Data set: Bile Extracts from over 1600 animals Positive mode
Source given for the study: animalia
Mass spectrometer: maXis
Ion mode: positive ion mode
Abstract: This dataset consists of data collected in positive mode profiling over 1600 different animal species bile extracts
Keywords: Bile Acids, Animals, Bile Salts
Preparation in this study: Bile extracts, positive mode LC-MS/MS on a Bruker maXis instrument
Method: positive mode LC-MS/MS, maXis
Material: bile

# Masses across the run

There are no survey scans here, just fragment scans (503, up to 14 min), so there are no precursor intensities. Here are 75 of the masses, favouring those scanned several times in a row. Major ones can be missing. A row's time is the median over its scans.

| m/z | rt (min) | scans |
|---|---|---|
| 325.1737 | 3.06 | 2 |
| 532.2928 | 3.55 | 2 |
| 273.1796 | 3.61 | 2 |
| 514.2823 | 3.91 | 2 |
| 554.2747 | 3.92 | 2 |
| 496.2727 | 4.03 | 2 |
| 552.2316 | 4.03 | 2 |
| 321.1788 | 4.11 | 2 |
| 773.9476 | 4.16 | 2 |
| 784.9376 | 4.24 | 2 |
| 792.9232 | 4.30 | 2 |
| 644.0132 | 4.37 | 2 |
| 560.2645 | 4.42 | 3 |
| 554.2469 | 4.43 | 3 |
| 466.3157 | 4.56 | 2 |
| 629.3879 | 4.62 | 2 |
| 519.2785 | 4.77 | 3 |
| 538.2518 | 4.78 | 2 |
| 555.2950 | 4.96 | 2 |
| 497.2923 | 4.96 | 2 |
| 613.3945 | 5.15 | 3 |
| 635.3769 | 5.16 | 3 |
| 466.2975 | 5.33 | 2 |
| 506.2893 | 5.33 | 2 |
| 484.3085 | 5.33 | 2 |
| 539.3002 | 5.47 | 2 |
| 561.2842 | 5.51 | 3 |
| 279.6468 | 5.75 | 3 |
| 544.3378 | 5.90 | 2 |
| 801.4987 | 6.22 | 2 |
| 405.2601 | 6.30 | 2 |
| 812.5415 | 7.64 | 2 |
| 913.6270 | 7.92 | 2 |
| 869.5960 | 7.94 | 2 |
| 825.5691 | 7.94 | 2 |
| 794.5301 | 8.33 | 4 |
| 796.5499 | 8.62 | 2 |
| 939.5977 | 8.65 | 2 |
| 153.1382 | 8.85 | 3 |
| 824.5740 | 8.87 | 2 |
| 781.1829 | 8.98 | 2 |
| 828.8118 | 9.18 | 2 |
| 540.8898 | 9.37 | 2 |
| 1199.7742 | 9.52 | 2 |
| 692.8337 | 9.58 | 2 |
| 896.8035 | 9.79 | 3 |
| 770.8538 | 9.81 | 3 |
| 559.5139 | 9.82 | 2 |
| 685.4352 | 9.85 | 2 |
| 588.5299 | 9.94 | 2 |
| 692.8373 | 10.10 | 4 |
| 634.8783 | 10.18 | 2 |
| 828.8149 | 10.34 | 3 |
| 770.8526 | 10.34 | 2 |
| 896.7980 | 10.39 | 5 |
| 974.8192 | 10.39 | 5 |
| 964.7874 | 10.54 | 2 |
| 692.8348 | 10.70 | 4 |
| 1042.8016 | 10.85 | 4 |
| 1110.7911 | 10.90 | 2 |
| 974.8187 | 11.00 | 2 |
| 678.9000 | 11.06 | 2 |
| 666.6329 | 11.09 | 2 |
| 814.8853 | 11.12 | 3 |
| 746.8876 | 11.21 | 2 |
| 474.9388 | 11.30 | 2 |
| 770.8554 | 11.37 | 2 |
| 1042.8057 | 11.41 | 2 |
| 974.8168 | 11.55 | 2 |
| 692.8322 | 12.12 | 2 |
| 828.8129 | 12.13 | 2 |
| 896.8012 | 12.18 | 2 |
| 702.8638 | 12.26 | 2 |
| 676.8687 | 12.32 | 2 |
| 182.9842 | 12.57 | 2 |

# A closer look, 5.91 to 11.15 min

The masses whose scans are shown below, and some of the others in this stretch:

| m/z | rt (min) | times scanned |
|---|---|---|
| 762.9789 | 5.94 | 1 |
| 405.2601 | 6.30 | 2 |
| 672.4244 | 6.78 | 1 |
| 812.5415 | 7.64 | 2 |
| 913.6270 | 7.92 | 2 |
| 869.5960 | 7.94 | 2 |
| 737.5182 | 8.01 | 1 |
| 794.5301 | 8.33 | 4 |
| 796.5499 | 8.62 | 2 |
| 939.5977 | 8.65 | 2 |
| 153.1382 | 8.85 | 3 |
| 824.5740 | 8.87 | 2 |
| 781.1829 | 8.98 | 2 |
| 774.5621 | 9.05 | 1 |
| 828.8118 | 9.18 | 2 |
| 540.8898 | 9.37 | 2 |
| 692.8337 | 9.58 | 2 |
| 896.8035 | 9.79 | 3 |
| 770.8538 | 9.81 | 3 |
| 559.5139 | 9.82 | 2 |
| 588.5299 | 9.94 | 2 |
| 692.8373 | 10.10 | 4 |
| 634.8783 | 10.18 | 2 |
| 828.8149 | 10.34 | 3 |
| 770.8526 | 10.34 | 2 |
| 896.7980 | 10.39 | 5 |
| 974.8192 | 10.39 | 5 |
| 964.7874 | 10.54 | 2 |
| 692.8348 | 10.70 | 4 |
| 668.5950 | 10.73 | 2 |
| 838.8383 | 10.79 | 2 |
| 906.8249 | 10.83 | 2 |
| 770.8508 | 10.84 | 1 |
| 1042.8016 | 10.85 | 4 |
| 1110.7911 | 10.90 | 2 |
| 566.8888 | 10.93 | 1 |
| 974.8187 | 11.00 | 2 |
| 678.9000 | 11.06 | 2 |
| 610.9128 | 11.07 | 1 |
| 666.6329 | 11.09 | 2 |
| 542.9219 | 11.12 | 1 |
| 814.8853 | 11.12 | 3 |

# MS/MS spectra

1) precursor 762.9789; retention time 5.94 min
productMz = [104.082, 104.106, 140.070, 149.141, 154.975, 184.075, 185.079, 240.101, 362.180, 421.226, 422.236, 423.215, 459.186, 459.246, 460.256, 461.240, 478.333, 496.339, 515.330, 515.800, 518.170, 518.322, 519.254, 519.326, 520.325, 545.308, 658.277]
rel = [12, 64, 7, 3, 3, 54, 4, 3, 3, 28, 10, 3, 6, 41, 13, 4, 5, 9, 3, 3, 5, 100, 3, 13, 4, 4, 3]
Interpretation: Low-mass fragments fit 104.106 C5H14NO+, 104.082 C3H10N3O+. No formula scored well. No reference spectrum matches.

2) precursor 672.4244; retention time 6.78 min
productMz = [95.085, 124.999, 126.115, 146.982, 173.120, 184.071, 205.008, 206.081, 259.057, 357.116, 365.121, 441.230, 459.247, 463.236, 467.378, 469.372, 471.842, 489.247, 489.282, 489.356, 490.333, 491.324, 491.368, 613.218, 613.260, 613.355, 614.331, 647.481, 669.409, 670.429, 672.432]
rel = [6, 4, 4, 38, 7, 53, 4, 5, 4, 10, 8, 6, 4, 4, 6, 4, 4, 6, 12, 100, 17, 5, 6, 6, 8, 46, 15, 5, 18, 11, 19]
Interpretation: A weak lead: PC 25:1;O, C33H64NO9P, [M+Na]+. This scan alone may not settle the call.
Peak assignments:
- m/z 206.081 C11H12NO3+
- m/z 146.982 C2H5NaO4P+
- m/z 95.085 C7H11+

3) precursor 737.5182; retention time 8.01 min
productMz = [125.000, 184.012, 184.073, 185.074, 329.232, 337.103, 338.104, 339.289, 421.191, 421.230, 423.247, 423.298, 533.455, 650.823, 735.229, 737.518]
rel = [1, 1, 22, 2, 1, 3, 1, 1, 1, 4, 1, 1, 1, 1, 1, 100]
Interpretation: Likely formula C41H73N2O7P ([M+H]+, ion C41H74N2O7P+).
Peak assignments:
- m/z 737.518 precursor
- m/z 184.073 C5H15NO4P+
- m/z 125.000 C2H6O4P+

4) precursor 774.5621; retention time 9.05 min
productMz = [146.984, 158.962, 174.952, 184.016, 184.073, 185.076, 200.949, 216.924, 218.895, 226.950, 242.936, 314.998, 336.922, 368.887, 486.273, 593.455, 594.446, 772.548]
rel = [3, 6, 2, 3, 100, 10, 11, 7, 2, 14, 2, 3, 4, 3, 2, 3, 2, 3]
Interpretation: Likely formula C42H80NO9P ([M+H]+, ion C42H81NO9P+).
Peak assignments:
- m/z 184.073 C5H15NO4P+

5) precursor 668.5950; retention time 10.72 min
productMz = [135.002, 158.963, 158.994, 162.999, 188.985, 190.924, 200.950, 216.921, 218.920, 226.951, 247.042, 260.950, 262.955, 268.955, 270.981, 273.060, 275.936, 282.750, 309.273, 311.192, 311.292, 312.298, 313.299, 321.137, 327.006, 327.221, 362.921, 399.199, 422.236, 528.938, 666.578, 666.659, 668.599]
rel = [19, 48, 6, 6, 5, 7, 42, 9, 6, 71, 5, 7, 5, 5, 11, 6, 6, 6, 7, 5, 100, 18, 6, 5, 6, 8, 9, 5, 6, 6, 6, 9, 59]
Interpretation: Reads as inorganic or metal-containing ion.

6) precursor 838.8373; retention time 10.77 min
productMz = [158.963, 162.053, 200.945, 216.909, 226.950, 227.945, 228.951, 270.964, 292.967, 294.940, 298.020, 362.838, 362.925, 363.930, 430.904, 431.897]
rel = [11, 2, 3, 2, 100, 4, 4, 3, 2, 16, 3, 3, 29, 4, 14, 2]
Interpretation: Reads as salt cluster ion.

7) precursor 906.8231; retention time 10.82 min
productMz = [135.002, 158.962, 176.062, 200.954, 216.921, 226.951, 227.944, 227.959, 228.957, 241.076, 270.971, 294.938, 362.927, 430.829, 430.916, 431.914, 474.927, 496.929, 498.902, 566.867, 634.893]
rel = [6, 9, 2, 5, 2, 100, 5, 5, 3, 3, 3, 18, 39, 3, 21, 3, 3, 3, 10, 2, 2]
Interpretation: Reads as salt cluster ion. This scan alone may not settle the call.

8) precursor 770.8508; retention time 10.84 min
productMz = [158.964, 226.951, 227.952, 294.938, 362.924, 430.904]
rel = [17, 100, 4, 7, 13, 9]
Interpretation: Reads as salt cluster ion. This scan alone may not settle the call.

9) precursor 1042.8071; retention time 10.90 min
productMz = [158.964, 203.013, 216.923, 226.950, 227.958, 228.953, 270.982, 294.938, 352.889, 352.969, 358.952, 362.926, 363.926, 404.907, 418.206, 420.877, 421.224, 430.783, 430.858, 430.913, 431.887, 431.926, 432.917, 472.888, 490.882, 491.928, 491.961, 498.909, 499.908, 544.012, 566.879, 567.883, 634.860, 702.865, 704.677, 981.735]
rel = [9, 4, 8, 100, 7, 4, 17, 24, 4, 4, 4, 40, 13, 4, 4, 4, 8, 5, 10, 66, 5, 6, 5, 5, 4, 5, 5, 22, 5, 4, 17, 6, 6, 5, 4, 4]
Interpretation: Reads as salt cluster ion.

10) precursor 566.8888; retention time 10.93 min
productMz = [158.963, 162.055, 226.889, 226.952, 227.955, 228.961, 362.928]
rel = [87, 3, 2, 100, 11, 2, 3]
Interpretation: Reads as salt cluster ion.

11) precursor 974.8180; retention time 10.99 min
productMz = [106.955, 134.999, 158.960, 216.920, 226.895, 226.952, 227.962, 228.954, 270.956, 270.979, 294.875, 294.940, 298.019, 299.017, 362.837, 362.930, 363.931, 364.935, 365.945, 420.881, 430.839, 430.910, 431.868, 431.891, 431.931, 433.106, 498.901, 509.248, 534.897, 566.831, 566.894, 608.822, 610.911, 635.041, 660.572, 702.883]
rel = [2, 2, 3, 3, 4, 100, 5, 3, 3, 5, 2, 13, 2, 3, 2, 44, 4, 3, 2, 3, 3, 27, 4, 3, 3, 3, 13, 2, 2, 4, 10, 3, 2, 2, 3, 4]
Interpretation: Best ion formula, uncertain: C63H108NO6+. This scan alone may not settle the call. Some main peaks are unassigned, so the spectrum may be mixed.

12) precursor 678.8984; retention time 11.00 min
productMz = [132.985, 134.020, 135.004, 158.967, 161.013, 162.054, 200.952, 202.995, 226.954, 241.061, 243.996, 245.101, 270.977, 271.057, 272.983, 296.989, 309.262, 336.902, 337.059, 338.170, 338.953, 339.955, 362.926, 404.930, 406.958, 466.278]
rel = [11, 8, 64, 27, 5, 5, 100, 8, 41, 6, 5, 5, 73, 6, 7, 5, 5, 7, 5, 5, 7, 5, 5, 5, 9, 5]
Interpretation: Reads as inorganic or metal-containing ion.

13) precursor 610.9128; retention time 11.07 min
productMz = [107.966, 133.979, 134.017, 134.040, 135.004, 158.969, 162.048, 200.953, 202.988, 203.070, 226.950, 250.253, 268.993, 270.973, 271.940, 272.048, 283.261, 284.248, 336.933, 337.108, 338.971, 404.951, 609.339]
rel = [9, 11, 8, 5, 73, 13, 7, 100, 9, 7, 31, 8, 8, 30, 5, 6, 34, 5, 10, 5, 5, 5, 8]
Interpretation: Reads as inorganic or metal-containing ion. This scan alone may not settle the call.

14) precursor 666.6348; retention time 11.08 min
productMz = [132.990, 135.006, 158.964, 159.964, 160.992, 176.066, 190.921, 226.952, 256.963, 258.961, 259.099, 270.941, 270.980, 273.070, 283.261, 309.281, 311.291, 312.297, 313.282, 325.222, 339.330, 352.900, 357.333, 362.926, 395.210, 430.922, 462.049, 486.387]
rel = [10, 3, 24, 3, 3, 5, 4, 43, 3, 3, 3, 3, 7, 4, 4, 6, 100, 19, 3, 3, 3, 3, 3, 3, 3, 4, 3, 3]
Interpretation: Best ion formula, uncertain: C42H84NO4+. This scan alone may not settle the call.
Peak assignments:
- m/z 311.291 C20H39O2+
- m/z 309.281 C20H37O2+
- m/z 283.261 C18H35O2+

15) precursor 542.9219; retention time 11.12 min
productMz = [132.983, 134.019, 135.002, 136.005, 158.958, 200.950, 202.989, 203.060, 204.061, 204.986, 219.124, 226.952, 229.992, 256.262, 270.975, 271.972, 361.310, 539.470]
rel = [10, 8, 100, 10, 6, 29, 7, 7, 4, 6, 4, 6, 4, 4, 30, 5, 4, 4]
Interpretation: Reads as inorganic or metal-containing ion. This scan alone may not settle the call.

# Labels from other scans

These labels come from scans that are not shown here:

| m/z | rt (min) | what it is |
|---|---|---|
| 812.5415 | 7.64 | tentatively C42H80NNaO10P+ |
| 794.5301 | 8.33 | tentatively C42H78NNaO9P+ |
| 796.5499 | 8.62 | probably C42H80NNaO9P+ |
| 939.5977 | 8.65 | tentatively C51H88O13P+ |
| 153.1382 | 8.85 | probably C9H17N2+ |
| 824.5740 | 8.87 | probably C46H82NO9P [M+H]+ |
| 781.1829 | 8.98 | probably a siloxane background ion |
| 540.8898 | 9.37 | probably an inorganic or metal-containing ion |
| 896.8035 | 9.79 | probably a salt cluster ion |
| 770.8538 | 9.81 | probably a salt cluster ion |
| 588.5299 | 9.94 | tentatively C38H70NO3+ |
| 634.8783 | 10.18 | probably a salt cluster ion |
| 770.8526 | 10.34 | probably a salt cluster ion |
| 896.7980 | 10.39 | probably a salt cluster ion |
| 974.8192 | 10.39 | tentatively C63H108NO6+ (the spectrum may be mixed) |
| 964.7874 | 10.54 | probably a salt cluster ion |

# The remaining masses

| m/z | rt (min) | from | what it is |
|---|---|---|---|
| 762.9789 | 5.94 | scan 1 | unknown |
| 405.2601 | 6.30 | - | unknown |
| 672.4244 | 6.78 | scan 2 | tentatively PC 25:1;O, C33H64NO9P [M+Na]+ |
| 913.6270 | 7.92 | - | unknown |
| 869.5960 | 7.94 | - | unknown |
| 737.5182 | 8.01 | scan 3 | probably C41H73N2O7P [M+H]+ |
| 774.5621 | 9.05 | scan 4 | probably C42H80NO9P [M+H]+ |
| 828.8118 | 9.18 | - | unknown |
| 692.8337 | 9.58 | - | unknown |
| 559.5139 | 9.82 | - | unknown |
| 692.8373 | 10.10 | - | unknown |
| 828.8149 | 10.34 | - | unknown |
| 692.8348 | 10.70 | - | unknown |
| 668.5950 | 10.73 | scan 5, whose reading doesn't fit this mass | unknown |
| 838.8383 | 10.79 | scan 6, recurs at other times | probably a salt cluster ion (perhaps background, or a peak's tail) |
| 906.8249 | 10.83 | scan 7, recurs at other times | probably a salt cluster ion (perhaps background, or a peak's tail) |
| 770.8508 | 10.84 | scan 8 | probably a salt cluster ion |
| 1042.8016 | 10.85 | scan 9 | probably a salt cluster ion |
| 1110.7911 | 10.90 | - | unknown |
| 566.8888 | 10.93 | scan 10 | probably a salt cluster ion |
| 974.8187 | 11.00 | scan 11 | tentatively C63H108NO6+ (the spectrum may be mixed) |
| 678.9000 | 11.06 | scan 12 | probably an inorganic or metal-containing ion |
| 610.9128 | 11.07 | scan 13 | probably an inorganic or metal-containing ion |
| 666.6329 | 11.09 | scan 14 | tentatively C42H84NO4+ |
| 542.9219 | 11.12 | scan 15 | probably an inorganic or metal-containing ion |
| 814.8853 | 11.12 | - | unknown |